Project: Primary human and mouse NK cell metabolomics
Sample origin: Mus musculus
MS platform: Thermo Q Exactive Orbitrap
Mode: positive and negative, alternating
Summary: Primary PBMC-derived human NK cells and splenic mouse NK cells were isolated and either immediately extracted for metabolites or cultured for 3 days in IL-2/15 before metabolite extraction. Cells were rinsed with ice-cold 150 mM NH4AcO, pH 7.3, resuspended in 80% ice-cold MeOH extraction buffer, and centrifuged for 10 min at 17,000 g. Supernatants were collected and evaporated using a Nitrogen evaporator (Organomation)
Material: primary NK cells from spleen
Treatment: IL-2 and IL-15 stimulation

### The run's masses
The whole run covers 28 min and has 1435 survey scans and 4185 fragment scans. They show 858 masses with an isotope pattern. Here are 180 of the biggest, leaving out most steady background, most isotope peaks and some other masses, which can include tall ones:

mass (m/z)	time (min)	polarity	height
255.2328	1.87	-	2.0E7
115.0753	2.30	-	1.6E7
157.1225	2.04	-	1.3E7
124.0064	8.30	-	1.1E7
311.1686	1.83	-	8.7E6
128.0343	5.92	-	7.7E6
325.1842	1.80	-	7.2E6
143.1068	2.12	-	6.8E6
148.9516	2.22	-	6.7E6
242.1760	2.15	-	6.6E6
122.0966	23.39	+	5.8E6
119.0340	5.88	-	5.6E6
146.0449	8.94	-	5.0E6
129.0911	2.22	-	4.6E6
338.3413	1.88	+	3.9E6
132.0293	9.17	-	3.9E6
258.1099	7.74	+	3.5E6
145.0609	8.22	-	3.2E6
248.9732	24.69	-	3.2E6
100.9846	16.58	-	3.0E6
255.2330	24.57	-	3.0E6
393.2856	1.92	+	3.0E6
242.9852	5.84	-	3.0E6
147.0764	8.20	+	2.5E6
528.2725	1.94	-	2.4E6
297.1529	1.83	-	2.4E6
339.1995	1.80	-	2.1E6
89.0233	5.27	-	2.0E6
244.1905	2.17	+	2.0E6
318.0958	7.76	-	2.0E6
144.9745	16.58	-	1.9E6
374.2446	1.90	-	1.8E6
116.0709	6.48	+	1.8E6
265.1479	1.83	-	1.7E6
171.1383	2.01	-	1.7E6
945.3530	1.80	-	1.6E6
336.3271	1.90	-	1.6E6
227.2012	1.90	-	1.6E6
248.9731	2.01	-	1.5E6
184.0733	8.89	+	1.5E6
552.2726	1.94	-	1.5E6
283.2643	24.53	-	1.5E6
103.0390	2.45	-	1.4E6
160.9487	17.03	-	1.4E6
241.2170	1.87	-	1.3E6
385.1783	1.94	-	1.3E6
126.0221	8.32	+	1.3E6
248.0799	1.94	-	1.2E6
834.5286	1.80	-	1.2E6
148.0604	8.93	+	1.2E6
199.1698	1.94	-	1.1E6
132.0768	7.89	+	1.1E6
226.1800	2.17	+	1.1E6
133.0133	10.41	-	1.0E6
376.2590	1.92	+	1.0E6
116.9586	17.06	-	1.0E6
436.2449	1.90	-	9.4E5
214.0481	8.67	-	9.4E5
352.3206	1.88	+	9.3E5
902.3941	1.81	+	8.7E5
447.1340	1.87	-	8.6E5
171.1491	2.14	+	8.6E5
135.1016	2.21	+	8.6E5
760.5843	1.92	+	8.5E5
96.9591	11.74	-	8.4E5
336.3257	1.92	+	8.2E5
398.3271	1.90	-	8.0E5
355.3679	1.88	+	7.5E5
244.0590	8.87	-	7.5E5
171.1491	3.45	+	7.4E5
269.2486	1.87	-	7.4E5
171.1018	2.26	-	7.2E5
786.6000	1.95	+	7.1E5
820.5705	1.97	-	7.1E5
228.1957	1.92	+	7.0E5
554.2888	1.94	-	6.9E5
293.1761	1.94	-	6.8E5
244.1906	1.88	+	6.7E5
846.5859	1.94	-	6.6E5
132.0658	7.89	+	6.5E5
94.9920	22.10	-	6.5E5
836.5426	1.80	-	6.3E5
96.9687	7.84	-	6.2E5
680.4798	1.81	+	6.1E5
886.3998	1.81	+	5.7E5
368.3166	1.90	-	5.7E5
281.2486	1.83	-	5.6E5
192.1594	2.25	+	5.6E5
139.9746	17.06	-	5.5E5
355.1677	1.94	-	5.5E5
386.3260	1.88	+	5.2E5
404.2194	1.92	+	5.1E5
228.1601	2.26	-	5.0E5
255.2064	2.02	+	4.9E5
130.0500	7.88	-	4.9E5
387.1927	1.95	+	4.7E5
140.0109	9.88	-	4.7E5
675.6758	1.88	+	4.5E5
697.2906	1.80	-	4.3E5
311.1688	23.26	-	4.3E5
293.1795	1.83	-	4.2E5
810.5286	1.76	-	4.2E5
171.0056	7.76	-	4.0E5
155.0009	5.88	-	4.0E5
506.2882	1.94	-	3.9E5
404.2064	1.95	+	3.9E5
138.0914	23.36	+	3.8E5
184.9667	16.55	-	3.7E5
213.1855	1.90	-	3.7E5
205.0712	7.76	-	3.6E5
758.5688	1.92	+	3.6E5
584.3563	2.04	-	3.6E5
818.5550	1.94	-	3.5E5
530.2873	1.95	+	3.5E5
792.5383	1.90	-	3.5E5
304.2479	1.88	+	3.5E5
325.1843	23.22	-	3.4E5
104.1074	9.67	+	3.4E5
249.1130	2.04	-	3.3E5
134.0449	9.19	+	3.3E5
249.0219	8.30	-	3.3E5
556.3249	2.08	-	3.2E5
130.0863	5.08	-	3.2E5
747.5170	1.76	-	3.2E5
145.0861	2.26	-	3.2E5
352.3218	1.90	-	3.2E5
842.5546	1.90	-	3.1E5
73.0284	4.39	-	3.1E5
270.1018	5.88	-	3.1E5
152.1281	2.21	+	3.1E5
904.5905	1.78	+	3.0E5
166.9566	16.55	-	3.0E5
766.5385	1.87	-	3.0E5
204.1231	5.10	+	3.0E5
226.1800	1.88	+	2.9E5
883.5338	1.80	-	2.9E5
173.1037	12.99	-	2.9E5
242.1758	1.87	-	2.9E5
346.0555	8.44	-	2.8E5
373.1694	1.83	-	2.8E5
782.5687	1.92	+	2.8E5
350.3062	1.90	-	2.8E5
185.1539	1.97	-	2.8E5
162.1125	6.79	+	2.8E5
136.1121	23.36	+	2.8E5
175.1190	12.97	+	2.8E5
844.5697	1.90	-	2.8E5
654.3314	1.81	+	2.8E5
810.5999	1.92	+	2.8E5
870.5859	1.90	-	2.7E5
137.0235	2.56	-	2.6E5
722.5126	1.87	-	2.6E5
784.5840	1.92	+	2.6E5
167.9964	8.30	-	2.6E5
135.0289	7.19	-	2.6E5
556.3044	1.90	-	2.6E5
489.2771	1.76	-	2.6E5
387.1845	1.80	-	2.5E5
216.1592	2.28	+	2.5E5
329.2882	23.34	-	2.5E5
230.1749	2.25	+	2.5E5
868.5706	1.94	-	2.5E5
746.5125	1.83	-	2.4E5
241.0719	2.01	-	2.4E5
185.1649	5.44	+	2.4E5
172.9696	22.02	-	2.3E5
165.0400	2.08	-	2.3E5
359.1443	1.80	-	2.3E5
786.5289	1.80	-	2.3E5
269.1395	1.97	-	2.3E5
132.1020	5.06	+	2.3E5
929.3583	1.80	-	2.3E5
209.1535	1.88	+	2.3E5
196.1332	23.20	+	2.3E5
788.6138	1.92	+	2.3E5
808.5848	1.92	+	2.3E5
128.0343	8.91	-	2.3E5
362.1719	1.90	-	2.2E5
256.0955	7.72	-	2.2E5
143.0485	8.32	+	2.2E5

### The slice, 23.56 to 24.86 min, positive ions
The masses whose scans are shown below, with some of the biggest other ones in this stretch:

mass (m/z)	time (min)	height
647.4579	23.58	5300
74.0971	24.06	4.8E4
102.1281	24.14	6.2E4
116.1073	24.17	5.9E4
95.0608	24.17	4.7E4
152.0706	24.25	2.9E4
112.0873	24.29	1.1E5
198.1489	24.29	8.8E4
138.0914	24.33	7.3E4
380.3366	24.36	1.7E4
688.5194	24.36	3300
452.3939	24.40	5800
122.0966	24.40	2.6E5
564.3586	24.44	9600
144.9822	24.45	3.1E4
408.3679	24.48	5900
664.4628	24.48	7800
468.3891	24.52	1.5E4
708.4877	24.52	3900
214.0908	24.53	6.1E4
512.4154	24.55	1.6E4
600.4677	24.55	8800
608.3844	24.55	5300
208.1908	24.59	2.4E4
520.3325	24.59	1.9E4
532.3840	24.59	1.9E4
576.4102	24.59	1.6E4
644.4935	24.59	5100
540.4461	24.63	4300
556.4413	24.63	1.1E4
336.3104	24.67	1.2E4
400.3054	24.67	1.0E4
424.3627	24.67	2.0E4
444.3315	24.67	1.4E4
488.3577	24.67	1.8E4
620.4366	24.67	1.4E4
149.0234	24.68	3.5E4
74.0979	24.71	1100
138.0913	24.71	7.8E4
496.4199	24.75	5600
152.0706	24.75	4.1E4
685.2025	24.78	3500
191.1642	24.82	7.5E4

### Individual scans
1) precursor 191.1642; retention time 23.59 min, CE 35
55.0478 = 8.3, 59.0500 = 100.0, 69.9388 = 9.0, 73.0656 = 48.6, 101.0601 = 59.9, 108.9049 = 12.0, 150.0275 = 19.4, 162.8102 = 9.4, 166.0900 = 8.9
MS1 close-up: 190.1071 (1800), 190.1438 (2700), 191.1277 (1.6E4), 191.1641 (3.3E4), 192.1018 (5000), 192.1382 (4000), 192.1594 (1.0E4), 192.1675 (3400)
C10H23O3+; most likely C10H22O3 as [M+H]+. No structure assigned. Confidence 0.91. Likely class: Organooxygen compounds.
Peak assignments:
m/z 59.0500 C3H7O+
m/z 73.0656 C4H9O+
m/z 101.0601 C5H9O2+
Possible structures for C10H22O3 [M+H]+ (probability):
1-(1-butoxypropan-2-yloxy)propan-2-ol, CCCCOCC(C)OCC(C)O, p=0.17
3-(3-butoxypropoxy)propan-1-ol, CCCCOCCCOCCCO (in silico), p=0.03
something else, p=0.80

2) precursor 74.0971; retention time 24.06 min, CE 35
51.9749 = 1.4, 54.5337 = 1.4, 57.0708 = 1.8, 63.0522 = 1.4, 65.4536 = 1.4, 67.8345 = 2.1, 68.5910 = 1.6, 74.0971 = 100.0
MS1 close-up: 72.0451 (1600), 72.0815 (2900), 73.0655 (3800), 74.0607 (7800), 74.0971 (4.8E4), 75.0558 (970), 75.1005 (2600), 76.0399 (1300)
Tentative composition C4H12N+.

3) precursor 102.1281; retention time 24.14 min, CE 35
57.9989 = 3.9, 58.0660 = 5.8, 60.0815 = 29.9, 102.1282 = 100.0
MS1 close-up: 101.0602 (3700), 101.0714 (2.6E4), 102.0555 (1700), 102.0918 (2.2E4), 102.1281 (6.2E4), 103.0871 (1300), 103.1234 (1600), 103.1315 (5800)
Ion formula C6H16N+; adduct and structure open. Confidence 1.00.
Peak assignments:
m/z 58.0660 C3H8N+ loss of C3H8
m/z 60.0815 C3H10N+ loss of C3H6
m/z 102.1282 C6H16N+ (precursor)

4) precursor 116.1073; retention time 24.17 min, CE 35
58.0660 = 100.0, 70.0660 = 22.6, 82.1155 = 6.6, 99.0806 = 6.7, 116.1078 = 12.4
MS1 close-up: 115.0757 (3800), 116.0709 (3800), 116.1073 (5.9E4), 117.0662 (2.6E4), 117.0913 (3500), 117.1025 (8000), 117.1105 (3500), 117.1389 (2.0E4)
Ion formula C6H14NO+; adduct and structure open. Confidence 1.00.
Peak assignments:
m/z 58.0660 C3H8N+ loss of C3H6O
m/z 70.0660 C4H8N+ loss of C2H6O
m/z 99.0806 C6H11O+ loss of NH3
m/z 116.1078 C6H14NO+ (precursor)

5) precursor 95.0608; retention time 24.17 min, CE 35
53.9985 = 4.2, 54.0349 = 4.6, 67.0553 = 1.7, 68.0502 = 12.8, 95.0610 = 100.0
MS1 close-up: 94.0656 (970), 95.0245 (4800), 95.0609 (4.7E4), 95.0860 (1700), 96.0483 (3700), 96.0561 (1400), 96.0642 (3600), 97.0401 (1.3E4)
Ion formula C5H7N2+; adduct and structure open. Confidence 1.00.
Peak assignments:
m/z 54.0349 C3H4N+ loss of C2H3N
m/z 68.0502 C4H6N+ loss of HCN
m/z 95.0610 C5H7N2+ (precursor)

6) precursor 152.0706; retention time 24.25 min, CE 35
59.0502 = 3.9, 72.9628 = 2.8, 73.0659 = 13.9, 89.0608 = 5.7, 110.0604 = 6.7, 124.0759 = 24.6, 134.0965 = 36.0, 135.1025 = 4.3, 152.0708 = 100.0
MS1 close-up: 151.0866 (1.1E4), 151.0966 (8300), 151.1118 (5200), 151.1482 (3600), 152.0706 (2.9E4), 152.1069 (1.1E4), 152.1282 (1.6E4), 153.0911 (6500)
Ion formula C8H10NO2+; adduct and structure open. The spectrum may be mixed.

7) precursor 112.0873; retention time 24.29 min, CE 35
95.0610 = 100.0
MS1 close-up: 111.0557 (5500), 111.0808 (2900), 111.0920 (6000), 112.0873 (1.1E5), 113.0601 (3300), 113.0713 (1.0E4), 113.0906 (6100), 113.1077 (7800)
Histamine, NCCc1c[nH]cn1 or a close isomer (C5H9N3, [M+H]+). Confidence 0.93.
Peak assignments:
m/z 95.0610 C5H7N2+ loss of NH3
Possible structures for C5H9N3 [M+H]+ (probability):
Histamine, NCCc1c[nH]cn1, p=0.48
something else, p=0.52

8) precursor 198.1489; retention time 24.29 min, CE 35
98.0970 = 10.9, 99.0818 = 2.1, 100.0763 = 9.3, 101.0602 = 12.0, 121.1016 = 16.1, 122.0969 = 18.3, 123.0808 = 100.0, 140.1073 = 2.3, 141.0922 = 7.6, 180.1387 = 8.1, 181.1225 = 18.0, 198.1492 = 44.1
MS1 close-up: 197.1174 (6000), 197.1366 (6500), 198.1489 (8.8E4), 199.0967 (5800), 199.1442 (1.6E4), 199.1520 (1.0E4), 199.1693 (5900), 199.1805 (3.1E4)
Ion formula C11H20NO2+; adduct and structure open. Confidence 1.00.
Peak assignments:
m/z 98.0970 C6H12N+
m/z 100.0763 C5H10NO+ loss of C6H10O
m/z 101.0602 C5H9O2+ loss of C6H11N
m/z 121.1016 C9H13+ loss of C2H7NO2
m/z 122.0969 C8H12N+ loss of C3H8O2
m/z 123.0808 C8H11O+ loss of C3H9NO
m/z 141.0922 C8H13O2+ loss of C3H7N
m/z 180.1387 C11H18NO+ loss of H2O
m/z 181.1225 C11H17O2+ loss of NH3
m/z 198.1492 C11H20NO2+ (precursor)

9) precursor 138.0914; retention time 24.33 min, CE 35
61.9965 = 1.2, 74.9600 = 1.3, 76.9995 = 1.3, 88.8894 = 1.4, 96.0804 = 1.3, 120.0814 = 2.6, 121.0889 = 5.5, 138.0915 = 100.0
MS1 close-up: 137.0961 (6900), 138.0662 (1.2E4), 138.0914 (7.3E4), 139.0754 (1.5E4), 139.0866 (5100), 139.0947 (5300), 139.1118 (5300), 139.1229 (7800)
Ion formula C8H12NO+; adduct and structure open. Confidence 1.00.
Peak assignments:
m/z 96.0804 C6H10N+ loss of C2H2O
m/z 120.0814 C8H10N+ loss of H2O
m/z 138.0915 C8H12NO+ (precursor)

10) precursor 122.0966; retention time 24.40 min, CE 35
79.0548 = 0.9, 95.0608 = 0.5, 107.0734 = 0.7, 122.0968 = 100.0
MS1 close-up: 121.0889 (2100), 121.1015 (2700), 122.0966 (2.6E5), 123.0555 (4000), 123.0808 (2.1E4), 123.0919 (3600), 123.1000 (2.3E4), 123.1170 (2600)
C8H12N+; most likely C8H11N as [M+H]+. No structure assigned. Confidence 0.78.
Peak assignments:
m/z 79.0548 C6H7+ loss of C2H5N
m/z 122.0968 C8H12N+ (precursor)
Possible structures for C8H11N [M+H]+ (probability):
2,5-Xylidine, Cc1ccc(C)c(N)c1, p=0.34
3,5-Xylidine, Cc1cc(C)cc(N)c1, p=0.11
2,4-Dimethylaniline, Cc1ccc(N)c(C)c1, p=0.08
2,4,6-Trimethylpyridine, Cc1cc(C)nc(C)c1, p=0.08
something else, p=0.39

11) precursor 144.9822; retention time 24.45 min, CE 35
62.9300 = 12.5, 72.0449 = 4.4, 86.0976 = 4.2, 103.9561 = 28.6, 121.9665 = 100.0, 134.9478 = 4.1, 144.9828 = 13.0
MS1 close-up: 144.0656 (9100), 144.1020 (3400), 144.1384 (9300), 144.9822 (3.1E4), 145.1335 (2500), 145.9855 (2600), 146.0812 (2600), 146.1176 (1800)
Reads as inorganic or metal-containing ion. Confidence 0.80.

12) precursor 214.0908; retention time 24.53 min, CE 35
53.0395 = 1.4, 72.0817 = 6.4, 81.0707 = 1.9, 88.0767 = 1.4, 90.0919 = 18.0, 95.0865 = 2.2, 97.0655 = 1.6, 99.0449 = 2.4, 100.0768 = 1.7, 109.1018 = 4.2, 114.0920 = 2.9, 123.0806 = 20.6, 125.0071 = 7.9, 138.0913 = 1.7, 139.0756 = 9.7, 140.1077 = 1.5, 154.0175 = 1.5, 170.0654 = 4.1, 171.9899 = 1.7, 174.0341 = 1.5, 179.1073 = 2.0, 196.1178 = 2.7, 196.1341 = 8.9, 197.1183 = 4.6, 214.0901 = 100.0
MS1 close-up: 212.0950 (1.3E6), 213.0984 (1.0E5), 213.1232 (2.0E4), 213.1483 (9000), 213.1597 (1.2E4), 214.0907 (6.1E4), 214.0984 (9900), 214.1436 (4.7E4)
Tentative composition C7H18NO4S+. What was isolated is the M+2 isotope of that ion. The spectrum may be mixed.

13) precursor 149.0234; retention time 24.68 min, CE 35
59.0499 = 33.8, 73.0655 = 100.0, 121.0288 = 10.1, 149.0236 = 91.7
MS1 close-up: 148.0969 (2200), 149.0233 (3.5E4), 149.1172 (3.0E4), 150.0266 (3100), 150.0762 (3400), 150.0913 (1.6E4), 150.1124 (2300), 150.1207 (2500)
Tentative composition C8H5O3+. Much of the strong signal is not assigned to this ion.

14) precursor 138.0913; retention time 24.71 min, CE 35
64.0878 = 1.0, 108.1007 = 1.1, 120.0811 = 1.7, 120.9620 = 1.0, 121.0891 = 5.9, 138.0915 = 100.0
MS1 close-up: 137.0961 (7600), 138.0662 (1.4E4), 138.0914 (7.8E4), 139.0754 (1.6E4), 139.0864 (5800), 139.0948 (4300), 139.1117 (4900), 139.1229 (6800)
C8H12NO+; most likely C8H11NO as [M+H]+. No structure assigned. Confidence 0.88.
Peak assignments:
m/z 120.0811 C8H10N+ loss of H2O
m/z 138.0915 C8H12NO+ (precursor)
Possible structures for C8H11NO [M+H]+ (probability):
N-methyl-N-(2-methylphenyl)hydroxylamine, Cc1ccccc1N(C)O, p=0.06
C=C1CC[N+]2([O-])CCC=C12 (in silico), p=0.05
something else, p=0.89

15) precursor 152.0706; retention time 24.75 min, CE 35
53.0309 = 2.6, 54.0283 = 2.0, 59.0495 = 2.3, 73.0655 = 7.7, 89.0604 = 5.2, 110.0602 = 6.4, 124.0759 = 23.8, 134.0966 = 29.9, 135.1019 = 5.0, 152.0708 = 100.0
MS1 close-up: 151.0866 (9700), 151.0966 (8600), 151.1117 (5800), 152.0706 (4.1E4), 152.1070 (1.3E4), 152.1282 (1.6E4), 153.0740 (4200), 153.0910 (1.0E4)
Ion formula C8H10NO2+; adduct and structure open.

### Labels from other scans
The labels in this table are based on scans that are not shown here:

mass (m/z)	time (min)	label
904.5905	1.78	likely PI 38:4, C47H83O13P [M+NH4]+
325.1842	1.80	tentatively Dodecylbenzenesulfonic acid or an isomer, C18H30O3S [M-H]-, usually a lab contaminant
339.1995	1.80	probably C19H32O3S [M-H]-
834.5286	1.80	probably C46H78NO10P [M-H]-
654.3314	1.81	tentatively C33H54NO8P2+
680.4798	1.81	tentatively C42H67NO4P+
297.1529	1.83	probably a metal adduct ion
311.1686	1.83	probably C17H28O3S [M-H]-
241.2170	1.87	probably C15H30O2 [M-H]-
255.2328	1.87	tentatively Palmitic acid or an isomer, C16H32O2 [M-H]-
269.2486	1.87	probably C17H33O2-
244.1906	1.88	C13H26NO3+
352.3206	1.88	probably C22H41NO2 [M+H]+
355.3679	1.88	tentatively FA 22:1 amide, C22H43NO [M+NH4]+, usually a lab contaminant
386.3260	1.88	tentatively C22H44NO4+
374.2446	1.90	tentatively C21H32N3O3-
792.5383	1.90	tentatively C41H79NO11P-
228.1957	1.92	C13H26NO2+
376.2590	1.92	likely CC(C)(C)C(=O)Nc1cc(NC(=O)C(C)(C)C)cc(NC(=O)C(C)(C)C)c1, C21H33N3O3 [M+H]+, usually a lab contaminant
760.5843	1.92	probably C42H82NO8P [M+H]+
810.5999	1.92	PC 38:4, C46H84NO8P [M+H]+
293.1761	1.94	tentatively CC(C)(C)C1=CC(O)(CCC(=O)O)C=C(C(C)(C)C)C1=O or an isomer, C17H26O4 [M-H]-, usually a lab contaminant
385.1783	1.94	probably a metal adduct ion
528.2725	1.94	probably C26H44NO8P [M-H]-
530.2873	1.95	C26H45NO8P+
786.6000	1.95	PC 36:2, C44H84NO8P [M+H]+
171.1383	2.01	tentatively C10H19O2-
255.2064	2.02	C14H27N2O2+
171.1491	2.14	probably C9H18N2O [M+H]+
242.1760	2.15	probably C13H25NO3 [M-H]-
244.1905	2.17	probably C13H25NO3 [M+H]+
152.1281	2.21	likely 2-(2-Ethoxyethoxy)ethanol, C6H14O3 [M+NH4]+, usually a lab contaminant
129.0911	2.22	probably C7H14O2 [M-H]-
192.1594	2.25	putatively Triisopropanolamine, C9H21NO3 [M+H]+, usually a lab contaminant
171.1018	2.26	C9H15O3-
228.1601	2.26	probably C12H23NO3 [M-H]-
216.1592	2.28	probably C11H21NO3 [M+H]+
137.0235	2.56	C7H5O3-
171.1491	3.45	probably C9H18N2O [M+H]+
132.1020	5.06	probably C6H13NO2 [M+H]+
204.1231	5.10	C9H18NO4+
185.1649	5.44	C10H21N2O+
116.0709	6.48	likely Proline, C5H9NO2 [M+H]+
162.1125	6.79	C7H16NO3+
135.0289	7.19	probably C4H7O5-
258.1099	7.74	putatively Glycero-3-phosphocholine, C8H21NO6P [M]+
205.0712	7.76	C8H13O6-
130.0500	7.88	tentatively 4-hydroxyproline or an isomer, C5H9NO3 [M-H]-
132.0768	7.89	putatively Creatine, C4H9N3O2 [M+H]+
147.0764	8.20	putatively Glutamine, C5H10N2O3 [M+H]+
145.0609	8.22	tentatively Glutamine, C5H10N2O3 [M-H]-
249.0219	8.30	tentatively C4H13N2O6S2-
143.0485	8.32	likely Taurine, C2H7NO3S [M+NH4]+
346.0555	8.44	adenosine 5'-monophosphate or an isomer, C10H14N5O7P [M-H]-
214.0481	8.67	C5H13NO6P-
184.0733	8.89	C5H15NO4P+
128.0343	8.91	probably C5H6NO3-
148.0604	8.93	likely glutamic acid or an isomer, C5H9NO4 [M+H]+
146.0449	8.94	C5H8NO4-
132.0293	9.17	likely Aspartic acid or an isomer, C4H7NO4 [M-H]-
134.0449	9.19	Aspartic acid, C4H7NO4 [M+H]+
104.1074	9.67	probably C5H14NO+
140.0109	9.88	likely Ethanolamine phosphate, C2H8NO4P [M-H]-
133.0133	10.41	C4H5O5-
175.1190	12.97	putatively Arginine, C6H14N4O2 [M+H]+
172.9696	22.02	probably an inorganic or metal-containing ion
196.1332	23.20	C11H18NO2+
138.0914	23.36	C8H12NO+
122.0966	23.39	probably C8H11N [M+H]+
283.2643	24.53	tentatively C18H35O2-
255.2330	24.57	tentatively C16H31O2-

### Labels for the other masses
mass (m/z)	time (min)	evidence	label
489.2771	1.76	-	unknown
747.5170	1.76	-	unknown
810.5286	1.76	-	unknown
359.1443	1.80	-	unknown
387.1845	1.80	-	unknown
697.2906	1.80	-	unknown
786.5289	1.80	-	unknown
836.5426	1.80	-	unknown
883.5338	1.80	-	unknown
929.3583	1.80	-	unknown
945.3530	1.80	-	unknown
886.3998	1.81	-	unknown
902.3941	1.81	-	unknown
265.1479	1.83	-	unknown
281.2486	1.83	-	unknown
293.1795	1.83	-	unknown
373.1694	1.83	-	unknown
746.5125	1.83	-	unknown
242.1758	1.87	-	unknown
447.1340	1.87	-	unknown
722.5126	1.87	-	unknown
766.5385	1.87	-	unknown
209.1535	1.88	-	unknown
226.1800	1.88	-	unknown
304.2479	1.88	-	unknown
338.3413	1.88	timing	probably [M+H]+ of the molecule that gives 355.3679 (tentatively FA 22:1 amide), usually a lab contaminant
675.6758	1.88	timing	probably [2M+H]+ of the molecule that gives 355.3679 (tentatively FA 22:1 amide), usually a lab contaminant
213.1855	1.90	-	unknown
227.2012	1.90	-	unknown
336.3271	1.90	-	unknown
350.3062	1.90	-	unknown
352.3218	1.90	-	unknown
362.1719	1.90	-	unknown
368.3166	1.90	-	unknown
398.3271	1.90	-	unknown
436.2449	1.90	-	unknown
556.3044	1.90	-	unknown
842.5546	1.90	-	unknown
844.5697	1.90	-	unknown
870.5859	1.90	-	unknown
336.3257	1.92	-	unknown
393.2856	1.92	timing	probably [M+NH4]+ of the molecule that gives 376.2590 (C21H33N3O3), usually a lab contaminant
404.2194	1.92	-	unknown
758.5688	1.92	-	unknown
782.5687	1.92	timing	probably [M+Na]+ of the molecule that gives 760.5843 (C42H82NO8P)
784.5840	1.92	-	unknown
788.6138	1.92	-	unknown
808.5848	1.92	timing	probably [M+Na]+ of the molecule that gives 786.6000 (PC 36:2)
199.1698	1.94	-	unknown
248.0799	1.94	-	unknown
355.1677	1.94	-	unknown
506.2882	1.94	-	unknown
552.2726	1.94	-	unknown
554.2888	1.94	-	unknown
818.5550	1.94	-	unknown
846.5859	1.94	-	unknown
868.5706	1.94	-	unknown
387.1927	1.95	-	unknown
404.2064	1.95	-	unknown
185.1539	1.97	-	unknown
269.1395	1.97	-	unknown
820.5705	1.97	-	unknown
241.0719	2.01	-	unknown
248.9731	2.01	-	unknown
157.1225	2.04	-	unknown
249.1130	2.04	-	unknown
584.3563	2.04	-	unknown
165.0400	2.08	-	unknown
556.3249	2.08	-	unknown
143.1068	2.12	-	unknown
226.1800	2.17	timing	probably [M+H-H2O]+ of the molecule that gives 244.1905 (C13H25NO3)
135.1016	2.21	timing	probably [M+H]+ of the molecule that gives 152.1281 (likely 2-(2-Ethoxyethoxy)ethanol), usually a lab contaminant
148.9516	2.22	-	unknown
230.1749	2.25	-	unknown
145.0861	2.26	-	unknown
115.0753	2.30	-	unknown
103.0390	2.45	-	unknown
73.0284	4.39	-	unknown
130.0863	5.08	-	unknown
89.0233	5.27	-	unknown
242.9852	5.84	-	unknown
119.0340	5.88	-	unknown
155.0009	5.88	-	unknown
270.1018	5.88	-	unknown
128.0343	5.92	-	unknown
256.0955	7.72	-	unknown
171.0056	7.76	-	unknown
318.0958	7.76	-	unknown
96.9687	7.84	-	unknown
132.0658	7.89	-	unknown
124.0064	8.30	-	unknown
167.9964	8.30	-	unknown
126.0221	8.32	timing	probably [M+H]+ of the molecule that gives 143.0485 (likely Taurine)
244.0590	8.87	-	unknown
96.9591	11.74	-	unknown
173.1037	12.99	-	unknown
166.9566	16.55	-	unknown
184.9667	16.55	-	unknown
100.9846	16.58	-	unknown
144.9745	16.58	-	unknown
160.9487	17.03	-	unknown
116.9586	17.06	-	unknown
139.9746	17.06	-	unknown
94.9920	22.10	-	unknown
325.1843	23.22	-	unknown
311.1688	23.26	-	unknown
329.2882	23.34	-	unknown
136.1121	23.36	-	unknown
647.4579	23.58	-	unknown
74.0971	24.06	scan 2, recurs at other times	tentatively C4H12N+ (perhaps background, or a peak's tail)
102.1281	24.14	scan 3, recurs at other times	C6H16N+ (perhaps background, or a peak's tail)
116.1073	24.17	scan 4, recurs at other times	C6H14NO+ (perhaps background, or a peak's tail)
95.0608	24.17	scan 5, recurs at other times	C5H7N2+ (perhaps background, or a peak's tail)
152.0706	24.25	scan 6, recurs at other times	probably C8H10NO2+ (the spectrum may be mixed) (perhaps background, or a peak's tail)
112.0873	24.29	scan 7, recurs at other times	Histamine or an isomer, C5H9N3 [M+H]+ (perhaps background, or a peak's tail)
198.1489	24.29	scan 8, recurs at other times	C11H20NO2+ (perhaps background, or a peak's tail)
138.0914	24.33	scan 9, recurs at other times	C8H12NO+ (perhaps background, or a peak's tail)
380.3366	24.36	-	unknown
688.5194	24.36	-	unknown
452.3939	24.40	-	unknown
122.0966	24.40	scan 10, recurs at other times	probably C8H11N [M+H]+ (perhaps background, or a peak's tail)
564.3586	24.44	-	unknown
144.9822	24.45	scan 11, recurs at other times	probably an inorganic or metal-containing ion (perhaps background, or a peak's tail)
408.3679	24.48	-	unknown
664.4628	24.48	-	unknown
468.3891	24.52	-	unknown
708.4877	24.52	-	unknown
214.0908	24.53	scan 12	perhaps an isotope peak of C7H18NO4S+
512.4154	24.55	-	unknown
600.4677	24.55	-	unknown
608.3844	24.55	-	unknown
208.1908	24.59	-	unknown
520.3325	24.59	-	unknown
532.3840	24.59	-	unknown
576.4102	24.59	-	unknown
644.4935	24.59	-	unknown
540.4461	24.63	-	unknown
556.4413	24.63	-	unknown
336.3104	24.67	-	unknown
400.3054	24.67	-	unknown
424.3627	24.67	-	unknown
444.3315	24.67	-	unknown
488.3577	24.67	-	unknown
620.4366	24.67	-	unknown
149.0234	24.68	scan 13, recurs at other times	tentatively C8H5O3+ (the spectrum may be mixed) (perhaps background, or a peak's tail)
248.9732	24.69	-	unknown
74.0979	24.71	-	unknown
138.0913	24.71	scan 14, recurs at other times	probably C8H11NO [M+H]+ (perhaps background, or a peak's tail)
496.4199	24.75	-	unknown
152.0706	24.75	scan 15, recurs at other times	probably C8H10NO2+ (perhaps background, or a peak's tail)
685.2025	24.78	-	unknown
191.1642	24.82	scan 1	probably C10H22O3 [M+H]+

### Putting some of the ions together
- At 1.88 min, 3 masses probably come from one molecule, tentatively FA 22:1 amide (C22H43NO), usually a lab contaminant: 355.3679 [M+NH4]+, 338.3413 [M+H]+ and 675.6758 [2M+H]+.
- At 1.92 min, 2 masses probably come from one molecule, likely CC(C)(C)C(=O)Nc1cc(NC(=O)C(C)(C)C)cc(NC(=O)C(C)(C)C)c1 (C21H33N3O3), usually a lab contaminant: 376.2590 [M+H]+ and 393.2856 [M+NH4]+.
- At 1.92 min, 2 masses probably come from one molecule, C42H82NO8P: 760.5843 [M+H]+ and 782.5687 [M+Na]+.
- At 1.95 min, 2 masses probably come from one molecule, PC 36:2 (C44H84NO8P): 786.6000 [M+H]+ and 808.5848 [M+Na]+.
- At 2.17 min, 2 masses probably come from one molecule, C13H25NO3: 244.1905 [M+H]+ and 226.1800 [M+H-H2O]+.
- At 2.21 min, 2 masses probably come from one molecule, likely 2-(2-Ethoxyethoxy)ethanol (C6H14O3), usually a lab contaminant: 152.1281 [M+NH4]+ and 135.1016 [M+H]+.
- At 8.32 min, 2 masses probably come from one molecule, likely Taurine (C2H7NO3S): 143.0485 [M+NH4]+ and 126.0221 [M+H]+.